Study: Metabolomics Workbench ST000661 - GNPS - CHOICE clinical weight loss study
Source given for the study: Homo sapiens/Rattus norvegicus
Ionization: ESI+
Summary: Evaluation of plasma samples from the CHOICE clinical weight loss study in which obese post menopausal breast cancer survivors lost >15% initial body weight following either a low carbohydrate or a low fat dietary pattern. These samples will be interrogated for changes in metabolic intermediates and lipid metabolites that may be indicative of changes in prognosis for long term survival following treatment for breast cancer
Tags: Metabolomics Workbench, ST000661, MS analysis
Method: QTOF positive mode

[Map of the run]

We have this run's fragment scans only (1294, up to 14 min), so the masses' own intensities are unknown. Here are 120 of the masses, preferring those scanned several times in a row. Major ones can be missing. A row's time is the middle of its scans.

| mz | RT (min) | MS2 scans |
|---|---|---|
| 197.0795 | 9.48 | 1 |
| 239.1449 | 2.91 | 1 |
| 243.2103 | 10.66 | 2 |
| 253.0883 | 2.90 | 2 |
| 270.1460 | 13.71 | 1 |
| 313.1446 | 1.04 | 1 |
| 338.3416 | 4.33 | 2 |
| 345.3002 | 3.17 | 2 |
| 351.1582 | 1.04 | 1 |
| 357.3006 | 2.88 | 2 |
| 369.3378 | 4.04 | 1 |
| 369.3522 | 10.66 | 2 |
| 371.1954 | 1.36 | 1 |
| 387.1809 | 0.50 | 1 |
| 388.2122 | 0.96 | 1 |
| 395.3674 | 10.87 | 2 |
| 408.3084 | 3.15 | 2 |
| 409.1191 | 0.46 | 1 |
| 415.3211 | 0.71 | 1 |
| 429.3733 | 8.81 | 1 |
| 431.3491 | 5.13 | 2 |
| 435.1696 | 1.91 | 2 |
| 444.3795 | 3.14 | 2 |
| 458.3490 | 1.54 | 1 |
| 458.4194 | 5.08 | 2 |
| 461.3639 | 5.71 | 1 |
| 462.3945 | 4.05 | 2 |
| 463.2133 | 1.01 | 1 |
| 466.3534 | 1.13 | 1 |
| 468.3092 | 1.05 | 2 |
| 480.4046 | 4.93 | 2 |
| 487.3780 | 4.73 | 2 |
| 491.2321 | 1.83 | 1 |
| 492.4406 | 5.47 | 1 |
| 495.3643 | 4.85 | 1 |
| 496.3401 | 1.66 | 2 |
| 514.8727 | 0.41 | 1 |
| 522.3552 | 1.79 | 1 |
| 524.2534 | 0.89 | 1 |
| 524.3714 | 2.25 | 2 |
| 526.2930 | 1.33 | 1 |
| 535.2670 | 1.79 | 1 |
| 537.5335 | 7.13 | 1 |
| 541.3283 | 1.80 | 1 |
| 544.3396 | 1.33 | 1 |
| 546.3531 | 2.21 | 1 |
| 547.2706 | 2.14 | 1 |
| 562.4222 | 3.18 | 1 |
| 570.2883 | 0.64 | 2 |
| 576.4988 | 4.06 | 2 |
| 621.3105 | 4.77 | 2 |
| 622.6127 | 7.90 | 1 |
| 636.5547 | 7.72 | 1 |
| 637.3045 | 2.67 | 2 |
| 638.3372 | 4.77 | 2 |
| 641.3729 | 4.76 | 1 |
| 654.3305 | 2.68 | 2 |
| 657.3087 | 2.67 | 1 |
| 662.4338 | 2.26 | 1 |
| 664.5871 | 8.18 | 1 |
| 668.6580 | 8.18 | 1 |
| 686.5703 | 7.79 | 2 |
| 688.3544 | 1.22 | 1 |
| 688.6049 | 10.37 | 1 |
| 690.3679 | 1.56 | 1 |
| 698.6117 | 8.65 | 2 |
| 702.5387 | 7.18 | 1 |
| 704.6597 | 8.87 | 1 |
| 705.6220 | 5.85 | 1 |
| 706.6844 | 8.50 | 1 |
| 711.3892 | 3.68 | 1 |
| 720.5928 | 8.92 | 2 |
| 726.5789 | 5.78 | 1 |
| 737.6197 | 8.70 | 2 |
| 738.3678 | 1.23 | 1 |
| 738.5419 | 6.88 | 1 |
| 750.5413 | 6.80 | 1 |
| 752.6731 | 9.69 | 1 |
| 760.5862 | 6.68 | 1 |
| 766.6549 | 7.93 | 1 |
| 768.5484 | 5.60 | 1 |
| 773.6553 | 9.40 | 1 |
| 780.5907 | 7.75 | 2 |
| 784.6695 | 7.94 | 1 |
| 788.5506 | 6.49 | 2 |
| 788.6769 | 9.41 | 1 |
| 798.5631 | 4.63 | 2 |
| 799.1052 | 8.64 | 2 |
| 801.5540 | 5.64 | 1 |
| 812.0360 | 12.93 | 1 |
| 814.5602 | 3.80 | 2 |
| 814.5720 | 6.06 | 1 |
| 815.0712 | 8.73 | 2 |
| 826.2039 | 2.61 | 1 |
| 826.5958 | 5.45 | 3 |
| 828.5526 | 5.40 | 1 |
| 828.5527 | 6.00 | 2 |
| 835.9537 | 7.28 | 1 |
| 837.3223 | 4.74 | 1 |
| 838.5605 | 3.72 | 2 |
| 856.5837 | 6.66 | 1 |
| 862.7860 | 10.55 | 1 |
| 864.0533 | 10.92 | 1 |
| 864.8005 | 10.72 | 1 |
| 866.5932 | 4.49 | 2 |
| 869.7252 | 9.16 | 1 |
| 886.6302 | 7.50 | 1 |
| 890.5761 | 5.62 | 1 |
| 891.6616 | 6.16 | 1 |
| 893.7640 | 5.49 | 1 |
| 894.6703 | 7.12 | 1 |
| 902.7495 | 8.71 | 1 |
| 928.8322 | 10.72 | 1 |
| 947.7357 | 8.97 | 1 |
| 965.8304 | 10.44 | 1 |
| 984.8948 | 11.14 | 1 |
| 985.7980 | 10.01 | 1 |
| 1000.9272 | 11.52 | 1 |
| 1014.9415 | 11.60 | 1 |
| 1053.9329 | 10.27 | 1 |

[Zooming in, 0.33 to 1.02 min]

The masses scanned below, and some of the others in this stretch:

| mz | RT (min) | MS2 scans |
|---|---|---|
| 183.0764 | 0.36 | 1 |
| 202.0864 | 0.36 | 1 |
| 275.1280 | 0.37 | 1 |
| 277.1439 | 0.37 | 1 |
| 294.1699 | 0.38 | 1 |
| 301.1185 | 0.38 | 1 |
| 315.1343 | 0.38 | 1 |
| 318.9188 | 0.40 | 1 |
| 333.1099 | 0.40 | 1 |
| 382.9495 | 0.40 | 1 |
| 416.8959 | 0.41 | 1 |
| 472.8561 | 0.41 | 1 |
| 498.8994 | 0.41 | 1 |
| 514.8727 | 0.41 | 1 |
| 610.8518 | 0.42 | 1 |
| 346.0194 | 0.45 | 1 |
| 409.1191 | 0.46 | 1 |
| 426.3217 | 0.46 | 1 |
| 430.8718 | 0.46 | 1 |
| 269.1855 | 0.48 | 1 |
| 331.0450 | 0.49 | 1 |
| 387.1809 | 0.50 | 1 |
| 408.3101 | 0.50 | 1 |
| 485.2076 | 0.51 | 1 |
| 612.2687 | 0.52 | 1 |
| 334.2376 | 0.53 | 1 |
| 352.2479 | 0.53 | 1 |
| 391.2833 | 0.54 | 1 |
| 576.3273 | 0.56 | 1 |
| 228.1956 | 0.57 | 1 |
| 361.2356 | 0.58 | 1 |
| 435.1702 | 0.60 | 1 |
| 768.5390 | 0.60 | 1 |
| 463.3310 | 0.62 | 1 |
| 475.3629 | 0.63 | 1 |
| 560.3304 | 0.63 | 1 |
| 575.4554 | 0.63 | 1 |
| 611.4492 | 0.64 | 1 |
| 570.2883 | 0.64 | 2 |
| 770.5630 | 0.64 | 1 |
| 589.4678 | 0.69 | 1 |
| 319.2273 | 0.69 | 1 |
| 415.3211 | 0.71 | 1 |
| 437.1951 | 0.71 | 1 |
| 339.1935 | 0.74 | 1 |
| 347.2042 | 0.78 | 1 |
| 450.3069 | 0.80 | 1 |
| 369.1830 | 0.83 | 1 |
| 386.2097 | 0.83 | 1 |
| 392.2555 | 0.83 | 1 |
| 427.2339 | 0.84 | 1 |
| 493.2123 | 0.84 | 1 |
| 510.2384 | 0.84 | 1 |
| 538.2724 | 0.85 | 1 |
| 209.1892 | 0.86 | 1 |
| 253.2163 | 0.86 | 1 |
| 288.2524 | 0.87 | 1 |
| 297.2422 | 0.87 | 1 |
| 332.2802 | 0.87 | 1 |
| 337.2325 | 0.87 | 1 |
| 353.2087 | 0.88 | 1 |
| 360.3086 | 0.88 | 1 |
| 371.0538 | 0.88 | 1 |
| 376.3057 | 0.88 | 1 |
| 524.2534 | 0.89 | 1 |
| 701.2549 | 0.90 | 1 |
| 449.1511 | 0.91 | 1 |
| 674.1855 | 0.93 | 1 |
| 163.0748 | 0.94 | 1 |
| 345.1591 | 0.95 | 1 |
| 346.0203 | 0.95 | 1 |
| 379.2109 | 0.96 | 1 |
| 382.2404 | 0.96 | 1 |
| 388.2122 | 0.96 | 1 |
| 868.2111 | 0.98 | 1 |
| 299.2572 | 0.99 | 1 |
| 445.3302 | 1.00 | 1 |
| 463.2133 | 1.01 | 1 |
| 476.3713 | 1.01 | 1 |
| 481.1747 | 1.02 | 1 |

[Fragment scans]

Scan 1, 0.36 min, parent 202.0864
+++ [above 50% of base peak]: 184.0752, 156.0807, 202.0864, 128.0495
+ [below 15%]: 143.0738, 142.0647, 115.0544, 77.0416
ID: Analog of 2-hydroxy-1-phenyl-5,6,7,8-tetrahydropyrrolizin-3-one (O=C1C(=O)N2CCCC2C1c1ccccc1); mass difference -14.0157, -CH2. That gives C12H11NO2 ([M+H]+). Reads as one CH2 fewer (demethylated form or lower homolog). The scaffold is a hypothesis.
Assigned peaks:
- 115.0544 = C9H7+ (loss of C3H5NO2)
- 128.0495 = C9H6N+ (loss of C3H6O2)
- 142.0647 = C10H8N+ (loss of C2H4O2)
- 156.0807 = C11H10N+ (loss of CH2O2)
- 184.0752 = C12H10NO+ (loss of H2O)
- 202.0864 = C12H12NO2+ precursor

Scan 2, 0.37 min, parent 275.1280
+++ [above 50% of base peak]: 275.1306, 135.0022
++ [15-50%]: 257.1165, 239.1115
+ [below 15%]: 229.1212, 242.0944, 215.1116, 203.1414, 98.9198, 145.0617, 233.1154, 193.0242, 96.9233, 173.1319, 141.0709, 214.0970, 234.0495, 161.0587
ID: Precursor loses H2O to 257.1165. Low-mass fragments fit 173.1319 C13H17+.

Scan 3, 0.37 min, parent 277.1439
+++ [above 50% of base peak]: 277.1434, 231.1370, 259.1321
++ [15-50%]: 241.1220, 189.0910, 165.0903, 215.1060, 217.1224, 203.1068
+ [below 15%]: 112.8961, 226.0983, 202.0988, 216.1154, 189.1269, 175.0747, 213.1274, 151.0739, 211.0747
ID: The ion is C16H21O4+.
Assigned peaks:
- 165.0903 = C10H13O2+
- 175.0747 = C11H11O2+
- 189.0910 = C12H13O2+ (loss of C4H8O2)
- 189.1269 = C13H17O+ (loss of C3H4O3)
- 202.0988 = C13H14O2+•
- 203.1068 = C13H15O2+ (loss of C3H6O2)
- 211.0747 = C14H11O2+
- 213.1274 = C15H17O+ (loss of CH2O2 + H2O)
- 215.1060 = C14H15O2+ (loss of C2H6O2)
- 216.1154 = C14H16O2+•
- 217.1224 = C14H17O2+ (loss of C2H4O2)
- 226.0983 = C15H14O2+•
- 231.1370 = C15H19O2+ (loss of CH2O2)
- 241.1220 = C16H17O2+ (loss of 2 H2O)
- 259.1321 = C16H19O3+ (loss of H2O)
- 277.1434 = C16H21O4+ precursor

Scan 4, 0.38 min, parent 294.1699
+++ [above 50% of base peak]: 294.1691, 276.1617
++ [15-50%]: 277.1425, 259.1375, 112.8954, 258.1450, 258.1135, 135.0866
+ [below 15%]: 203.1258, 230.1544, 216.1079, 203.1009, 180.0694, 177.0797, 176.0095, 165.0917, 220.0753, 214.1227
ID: The ion is C16H24NO4+.

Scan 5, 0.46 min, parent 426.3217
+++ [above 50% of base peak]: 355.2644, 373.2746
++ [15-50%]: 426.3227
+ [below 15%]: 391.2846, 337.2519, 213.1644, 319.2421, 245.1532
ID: Neutral formula C24H40O5 ([M+NH4]+); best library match cholic acid, SMILES CC(CCC(=O)O)C1CCC2C3C(O)CC4CC(O)CCC4(C)C3CC(O)C12C. Compound class: Lipids and lipid-like molecules > Steroids and steroid derivatives.
Assigned peaks:
- 213.1644 = C16H21+
- 337.2519 = C24H33O+
- 355.2644 = C24H35O2+
- 373.2746 = C24H37O3+ (loss of 2 H2O + NH3)
- 391.2846 = C24H39O4+ (loss of H2O + NH3)
- 426.3227 = C24H44NO5+ precursor

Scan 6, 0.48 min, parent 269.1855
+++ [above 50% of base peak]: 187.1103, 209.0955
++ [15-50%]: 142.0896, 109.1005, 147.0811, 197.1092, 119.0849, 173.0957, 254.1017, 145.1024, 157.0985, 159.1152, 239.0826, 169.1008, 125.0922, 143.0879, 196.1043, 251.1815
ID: Low-mass fragments fit 119.0849 C9H11+, 109.1005 C8H13+.

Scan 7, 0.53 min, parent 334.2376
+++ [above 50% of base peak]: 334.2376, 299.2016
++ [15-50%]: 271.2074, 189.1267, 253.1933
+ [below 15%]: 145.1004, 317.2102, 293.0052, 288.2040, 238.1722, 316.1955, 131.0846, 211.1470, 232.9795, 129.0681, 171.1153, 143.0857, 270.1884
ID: C20H32NO3+; most likely C20H28O3 as [M+NH4]+. No structure assigned.
Assigned peaks:
- 143.0857 = C11H11+
- 145.1004 = C11H13+
- 189.1267 = C13H17O+
- 238.1722 = C18H22+•
- 299.2016 = C20H27O2+ (loss of H2O + NH3)
- 317.2102 = C20H29O3+ (loss of NH3)
- 334.2376 = C20H32NO3+ precursor
Candidates for C20H28O3 [M+NH4]+, with the chance of each:
- CC(C)(O)c1ccc2c(c1)CCC1C(C)(C(=O)O)CCCC21C, p=0.11
- CC(C)c1ccc2c(c1)C(O)CC1C(C)(C(=O)O)CCCC21C, p=0.03
- other, p=0.86

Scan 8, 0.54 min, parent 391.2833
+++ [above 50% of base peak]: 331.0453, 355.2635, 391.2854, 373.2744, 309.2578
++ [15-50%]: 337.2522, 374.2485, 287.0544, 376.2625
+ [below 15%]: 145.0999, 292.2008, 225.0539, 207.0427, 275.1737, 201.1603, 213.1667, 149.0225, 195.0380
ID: Tentative composition C24H39O4+.
Assigned peaks:
- 149.0225 = C8H5O3+
- 309.2578 = C23H33+
- 337.2522 = C24H33O+ (loss of 3 H2O)
- 355.2635 = C24H35O2+ (loss of 2 H2O)
- 373.2744 = C24H37O3+ (loss of H2O)
- 376.2625 = C23H36O4+•
- 391.2854 = C24H39O4+ precursor

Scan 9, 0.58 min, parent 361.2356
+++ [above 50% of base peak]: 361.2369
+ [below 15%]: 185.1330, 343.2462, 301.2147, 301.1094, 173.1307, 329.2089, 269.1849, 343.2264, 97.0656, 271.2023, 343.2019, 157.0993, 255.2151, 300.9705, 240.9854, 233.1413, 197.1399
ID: Tentative composition C20H34NaO4+.
Assigned peaks:
- 97.0656 = C6H9O+
- 185.1330 = C14H17+
- 271.2023 = C17H28NaO+ (loss of C3H6O3)
- 301.2147 = C18H30NaO2+ (loss of C2H4O2)
- 329.2089 = C19H30NaO3+ (loss of CH4O)
- 343.2264 = C20H32NaO3+ (loss of H2O)
- 361.2369 = C20H34NaO4+ precursor

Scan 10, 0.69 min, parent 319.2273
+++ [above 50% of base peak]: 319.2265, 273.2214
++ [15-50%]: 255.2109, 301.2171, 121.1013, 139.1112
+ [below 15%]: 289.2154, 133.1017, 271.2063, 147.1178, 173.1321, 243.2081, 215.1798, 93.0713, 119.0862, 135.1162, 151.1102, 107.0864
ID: The ion is C20H31O3+. Class: Prenol lipids.
Assigned peaks:
- 107.0864 = C8H11+
- 119.0862 = C9H11+
- 121.1013 = C9H13+
- 133.1017 = C10H13+
- 135.1162 = C10H15+
- 139.1112 = C9H15O+
- 147.1178 = C11H15+
- 173.1321 = C13H17+
- 215.1798 = C16H23+
- 255.2109 = C19H27+ (loss of CH2O2 + H2O)
- 271.2063 = C19H27O+ (loss of CH4O2)
- 273.2214 = C19H29O+ (loss of CH2O2)
- 289.2154 = C19H29O2+ (loss of CH2O)
- 301.2171 = C20H29O2+ (loss of H2O)
- 319.2265 = C20H31O3+ precursor

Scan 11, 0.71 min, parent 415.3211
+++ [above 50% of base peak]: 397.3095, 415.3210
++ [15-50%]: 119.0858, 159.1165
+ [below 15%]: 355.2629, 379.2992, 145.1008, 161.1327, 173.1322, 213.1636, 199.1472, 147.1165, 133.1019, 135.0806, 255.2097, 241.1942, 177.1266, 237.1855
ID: The ion is C27H43O3+. Class: Steroids and steroid derivatives.
Assigned peaks:
- 119.0858 = C9H11+
- 145.1008 = C11H13+
- 147.1165 = C11H15+
- 159.1165 = C12H15+
- 161.1327 = C12H17+
- 173.1322 = C13H17+
- 213.1636 = C16H21+
- 355.2629 = C24H35O2+ (loss of C3H8O)
- 379.2992 = C27H39O+ (loss of 2 H2O)
- 397.3095 = C27H41O2+ (loss of H2O)
- 415.3210 = C27H43O3+ precursor

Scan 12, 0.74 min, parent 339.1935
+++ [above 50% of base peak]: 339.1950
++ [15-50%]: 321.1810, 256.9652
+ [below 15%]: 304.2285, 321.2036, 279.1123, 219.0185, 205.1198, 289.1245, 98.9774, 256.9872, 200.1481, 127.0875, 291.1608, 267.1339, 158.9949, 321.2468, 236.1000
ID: Tentative composition C20H28NaO3+. Another ion of the same compound would help confirm this.

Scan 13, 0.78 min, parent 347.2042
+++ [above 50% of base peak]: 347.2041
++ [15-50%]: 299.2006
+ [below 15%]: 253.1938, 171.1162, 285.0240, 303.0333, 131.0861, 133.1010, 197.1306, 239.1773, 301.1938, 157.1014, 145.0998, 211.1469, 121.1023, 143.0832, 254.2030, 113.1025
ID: Precursor loses CH4S to 299.2006. Low-mass fragments fit 171.1162 C13H15+, 157.1014 C12H13+, 133.1010 C10H13+, 131.0861 C10H11+.

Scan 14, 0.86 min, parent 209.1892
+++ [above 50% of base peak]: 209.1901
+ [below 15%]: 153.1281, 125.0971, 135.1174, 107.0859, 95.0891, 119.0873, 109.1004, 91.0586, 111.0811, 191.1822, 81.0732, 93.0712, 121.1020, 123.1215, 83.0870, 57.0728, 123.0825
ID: C14H25O+; most likely C14H24O as [M+H]+. No structure assigned. A better scan would help confirm this.
Assigned peaks:
- 107.0859 = C8H11+
- 109.1004 = C8H13+
- 111.0811 = C7H11O+ (loss of C7H14)
- 121.1020 = C9H13+ (loss of C5H12O)
- 125.0971 = C8H13O+ (loss of C6H12)
- 135.1174 = C10H15+ (loss of C4H10O)
- 153.1281 = C10H17O+ (loss of C4H8)
- 209.1901 = C14H25O+ precursor

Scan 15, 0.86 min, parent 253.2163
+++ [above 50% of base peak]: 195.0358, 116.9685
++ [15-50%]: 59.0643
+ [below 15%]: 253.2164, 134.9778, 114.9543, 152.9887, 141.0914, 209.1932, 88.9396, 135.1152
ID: Tentative composition C16H29O2+. Another ion of the same compound would help confirm this. Much of the strong signal is not assigned to this ion.

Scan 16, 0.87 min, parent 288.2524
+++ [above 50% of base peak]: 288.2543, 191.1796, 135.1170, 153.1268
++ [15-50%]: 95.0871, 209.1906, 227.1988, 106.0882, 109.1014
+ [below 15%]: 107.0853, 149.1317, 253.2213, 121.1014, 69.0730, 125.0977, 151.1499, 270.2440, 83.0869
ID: The ion is C16H34NO3+.
Assigned peaks:
- 107.0853 = C8H11+
- 109.1014 = C8H13+
- 121.1014 = C9H13+
- 135.1170 = C10H15+
- 149.1317 = C11H17+
- 153.1268 = C10H17O+
- 191.1796 = C14H23+
- 209.1906 = C14H25O+
- 270.2440 = C16H32NO2+ (loss of H2O)
- 288.2543 = C16H34NO3+ precursor

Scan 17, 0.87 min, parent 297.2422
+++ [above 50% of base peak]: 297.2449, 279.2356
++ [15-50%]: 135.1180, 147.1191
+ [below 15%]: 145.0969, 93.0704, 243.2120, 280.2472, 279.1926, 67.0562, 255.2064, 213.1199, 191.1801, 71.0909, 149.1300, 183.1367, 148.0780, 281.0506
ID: Low-mass fragments fit 93.0704 C7H9+.

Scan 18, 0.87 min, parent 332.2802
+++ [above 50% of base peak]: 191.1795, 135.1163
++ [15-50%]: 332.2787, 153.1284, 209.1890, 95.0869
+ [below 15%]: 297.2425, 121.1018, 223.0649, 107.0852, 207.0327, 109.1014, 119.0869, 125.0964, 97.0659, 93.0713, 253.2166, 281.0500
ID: C18H38NO4+; most likely C18H34O4 as [M+NH4]+. No structure assigned.

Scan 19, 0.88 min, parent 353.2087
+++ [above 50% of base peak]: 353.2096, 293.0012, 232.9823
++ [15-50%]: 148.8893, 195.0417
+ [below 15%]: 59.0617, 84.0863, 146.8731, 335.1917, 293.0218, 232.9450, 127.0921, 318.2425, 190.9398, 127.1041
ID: Elutes with scan 18, and the two masses fit one molecule, C18H34O4, as [M+NH4]+ there and [M+K]+ here. That would make the ion C18H34KO4+.

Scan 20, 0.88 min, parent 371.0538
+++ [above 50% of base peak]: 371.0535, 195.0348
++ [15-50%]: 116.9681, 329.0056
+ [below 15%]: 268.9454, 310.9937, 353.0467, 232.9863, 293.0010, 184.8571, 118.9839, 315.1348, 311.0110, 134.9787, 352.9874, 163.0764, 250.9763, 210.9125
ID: Likely metal adduct ion.

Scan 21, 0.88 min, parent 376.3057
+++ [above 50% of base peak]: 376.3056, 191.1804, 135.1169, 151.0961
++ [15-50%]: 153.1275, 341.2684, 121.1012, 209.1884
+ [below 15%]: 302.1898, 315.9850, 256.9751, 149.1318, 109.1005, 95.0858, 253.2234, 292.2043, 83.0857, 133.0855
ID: Tentative composition C20H42NO5+.
Assigned peaks:
- 83.0857 = C6H11+
- 95.0858 = C7H11+
- 109.1005 = C8H13+
- 121.1012 = C9H13+
- 135.1169 = C10H15+
- 149.1318 = C11H17+
- 151.0961 = C6H15O4+
- 153.1275 = C10H17O+
- 191.1804 = C14H23+
- 341.2684 = C20H37O4+ (loss of H2O + NH3)
- 376.3056 = C20H42NO5+ precursor

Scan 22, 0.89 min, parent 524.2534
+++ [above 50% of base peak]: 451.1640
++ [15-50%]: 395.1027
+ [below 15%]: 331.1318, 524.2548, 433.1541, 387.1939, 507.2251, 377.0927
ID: Not annotated.

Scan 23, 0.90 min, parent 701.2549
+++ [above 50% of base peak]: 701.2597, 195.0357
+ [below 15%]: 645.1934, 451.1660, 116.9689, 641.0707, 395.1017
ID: Candidate ion formulas, none certain: C42H36F3N4OS+ 0.33. Precursor loses C4H8 to 645.1934.

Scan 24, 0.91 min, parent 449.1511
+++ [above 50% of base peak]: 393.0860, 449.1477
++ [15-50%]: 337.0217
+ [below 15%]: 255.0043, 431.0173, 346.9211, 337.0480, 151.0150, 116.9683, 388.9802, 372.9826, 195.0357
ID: Tentative composition C19H31O8P2+. A better scan would help confirm this.
Assigned peaks:
- 393.0860 = C15H23O8P2+ (loss of C4H8)
- 449.1477 = C19H31O8P2+ precursor
Candidates for C19H30O8P2 [M+H]+, with the chance of each:
- CC(C)(C)c1ccc(OP2(=O)OCC3(COP(=O)(O)OC3)CO2)c(C(C)(C)C)c1, p=0.32
- other, p=0.68

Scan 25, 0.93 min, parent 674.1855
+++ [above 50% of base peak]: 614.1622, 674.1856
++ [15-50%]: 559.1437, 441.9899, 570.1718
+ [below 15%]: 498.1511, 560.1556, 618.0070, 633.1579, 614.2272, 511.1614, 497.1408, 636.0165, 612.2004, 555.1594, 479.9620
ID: Candidate ion formulas, none certain: C28H37NO16P+ 0.18. Precursor loses C2H4O2 to 614.1622, C6H8O6 to 498.1511.

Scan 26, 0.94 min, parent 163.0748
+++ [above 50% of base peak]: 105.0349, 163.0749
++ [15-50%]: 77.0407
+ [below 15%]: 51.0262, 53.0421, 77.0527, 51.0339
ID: Tentative composition C10H11O2+. A better scan would help confirm this.

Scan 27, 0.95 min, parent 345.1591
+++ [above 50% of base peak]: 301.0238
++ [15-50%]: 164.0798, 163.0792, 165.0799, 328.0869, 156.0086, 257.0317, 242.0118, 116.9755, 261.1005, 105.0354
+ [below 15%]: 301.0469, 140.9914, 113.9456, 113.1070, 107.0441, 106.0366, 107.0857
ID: Low-mass fragments fit 113.1070 C6H13N2+, 107.0857 C8H11+.

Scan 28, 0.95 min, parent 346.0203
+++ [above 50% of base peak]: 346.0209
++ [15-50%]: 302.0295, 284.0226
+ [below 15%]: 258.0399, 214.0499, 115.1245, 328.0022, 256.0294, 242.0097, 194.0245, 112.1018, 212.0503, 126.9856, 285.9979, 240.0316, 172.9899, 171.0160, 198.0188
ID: Likely metal adduct ion.

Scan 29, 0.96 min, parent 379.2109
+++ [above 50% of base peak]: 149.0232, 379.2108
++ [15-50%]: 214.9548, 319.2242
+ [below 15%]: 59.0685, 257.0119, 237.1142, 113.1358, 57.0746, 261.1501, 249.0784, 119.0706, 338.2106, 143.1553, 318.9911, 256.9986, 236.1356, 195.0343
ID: Tentative composition C21H31O6+. Class: Benzene and substituted derivatives.
Assigned peaks:
- 119.0706 = C5H11O3+
- 149.0232 = C8H5O3+
- 261.1501 = C16H21O3+
- 379.2108 = C21H31O6+ precursor

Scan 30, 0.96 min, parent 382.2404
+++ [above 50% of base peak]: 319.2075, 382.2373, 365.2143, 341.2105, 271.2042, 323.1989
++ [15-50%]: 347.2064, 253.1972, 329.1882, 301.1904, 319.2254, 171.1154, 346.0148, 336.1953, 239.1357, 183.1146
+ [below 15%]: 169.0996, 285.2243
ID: Precursor loses NH3 to 365.2143, C5H7NO3 to 253.1972.

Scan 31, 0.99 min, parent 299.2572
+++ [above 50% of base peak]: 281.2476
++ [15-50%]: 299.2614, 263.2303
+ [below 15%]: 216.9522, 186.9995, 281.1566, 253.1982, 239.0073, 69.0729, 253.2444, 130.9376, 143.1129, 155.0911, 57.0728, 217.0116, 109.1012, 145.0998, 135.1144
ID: Tentative composition C18H35O3+.
Assigned peaks:
- 109.1012 = C8H13+
- 281.2476 = C18H33O2+ (loss of H2O)
- 299.2614 = C18H35O3+ precursor
Candidates for C18H34O3 [M+H]+, with the chance of each:
- 12-Oxooctadecanoic acid, CCCCCCC(=O)CCCCCCCCCCC(=O)O, p=0.08
- 10-Oxooctadecanoic acid, CCCCCCCCC(=O)CCCCCCCCC(=O)O, p=0.04
- 4-Oxooctadecanoic acid, CCCCCCCCCCCCCCC(=O)CCC(=O)O, p=0.04
- other, p=0.84

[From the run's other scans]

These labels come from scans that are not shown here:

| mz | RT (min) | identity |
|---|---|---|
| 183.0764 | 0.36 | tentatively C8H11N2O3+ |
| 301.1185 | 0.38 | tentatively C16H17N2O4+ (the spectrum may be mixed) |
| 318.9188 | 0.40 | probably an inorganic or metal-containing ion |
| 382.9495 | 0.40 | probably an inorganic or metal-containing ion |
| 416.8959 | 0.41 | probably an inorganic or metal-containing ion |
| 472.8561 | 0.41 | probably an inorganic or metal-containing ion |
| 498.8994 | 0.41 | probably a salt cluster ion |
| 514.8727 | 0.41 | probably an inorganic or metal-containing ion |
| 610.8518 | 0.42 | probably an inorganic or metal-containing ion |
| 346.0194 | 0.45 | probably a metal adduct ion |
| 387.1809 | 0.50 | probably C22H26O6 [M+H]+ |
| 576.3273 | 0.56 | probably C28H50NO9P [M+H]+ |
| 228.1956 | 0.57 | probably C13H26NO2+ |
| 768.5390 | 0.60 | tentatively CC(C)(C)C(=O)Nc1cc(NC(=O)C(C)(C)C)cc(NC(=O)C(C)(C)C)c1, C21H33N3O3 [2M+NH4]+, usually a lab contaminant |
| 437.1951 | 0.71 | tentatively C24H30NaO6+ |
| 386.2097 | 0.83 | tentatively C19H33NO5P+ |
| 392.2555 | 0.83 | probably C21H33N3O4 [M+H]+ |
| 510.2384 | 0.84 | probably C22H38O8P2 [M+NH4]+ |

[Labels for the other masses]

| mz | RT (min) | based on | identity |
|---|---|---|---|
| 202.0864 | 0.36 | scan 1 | probably C12H11NO2 [M+H]+ |
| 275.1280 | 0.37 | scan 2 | unassigned |
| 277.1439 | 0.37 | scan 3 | C16H21O4+ |
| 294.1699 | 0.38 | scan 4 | probably C16H24NO4+ |
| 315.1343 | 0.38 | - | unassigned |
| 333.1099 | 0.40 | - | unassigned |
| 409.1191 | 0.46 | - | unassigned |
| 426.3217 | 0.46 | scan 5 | putatively cholic acid, C24H40O5 [M+NH4]+ |
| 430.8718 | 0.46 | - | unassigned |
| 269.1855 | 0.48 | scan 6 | unassigned |
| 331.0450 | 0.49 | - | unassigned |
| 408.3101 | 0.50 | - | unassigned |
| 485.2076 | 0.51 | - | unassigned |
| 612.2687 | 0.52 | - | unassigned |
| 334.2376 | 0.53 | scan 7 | probably C20H28O3 [M+NH4]+ |
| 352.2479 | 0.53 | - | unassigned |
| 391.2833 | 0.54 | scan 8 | tentatively C24H39O4+ |
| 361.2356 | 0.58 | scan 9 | tentatively C20H34NaO4+ |
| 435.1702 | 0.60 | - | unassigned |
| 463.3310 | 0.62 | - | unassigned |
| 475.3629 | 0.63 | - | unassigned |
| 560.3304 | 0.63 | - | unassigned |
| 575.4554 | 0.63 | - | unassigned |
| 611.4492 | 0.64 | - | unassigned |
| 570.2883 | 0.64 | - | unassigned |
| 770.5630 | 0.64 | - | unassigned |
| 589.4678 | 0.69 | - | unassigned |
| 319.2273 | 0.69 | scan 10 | C20H31O3+ |
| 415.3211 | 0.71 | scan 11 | C27H43O3+ |
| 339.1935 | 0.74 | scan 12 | tentatively C20H28NaO3+ |
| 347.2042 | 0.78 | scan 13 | unassigned |
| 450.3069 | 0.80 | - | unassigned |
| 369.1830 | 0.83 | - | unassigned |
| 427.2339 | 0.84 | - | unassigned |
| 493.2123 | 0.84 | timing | probably [M+H]+ of the molecule that gives 510.2384 (C22H38O8P2) |
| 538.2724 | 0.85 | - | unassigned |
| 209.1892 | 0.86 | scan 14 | probably C14H24O [M+H]+ |
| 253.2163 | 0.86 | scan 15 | tentatively C16H29O2+ (the spectrum may be mixed) |
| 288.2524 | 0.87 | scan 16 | C16H34NO3+ |
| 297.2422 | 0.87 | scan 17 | unassigned |
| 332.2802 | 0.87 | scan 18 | probably C18H34O4 [M+NH4]+ |
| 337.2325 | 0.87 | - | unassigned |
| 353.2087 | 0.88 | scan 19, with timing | probably [M+K]+ of the molecule that gives 332.2802 (C18H34O4) |
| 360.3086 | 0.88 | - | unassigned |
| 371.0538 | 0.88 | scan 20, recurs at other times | probably a metal adduct ion (perhaps background, or a peak's tail) |
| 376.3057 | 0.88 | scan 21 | tentatively C20H42NO5+ |
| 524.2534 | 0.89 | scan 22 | unassigned |
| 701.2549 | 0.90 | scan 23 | unassigned |
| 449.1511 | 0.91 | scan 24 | tentatively C19H31O8P2+ |
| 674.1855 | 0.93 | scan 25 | unassigned |
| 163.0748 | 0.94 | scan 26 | tentatively C10H11O2+ |
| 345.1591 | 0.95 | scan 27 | unassigned |
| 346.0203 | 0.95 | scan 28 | probably a metal adduct ion |
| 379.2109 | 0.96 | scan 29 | tentatively C21H31O6+ |
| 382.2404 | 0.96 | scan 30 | unassigned |
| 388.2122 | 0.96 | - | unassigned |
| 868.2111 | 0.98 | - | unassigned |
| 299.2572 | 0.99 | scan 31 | tentatively C18H35O3+ |
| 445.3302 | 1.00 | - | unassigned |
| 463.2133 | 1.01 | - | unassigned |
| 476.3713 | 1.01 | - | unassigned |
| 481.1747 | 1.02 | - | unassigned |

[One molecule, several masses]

- At 0.84 min, 2 masses probably come from one molecule, C22H38O8P2: 510.2384 [M+NH4]+ and 493.2123 [M+H]+.
- At 0.87 min, 2 masses probably come from one molecule, C18H34O4: 332.2802 [M+NH4]+ and 353.2087 [M+K]+.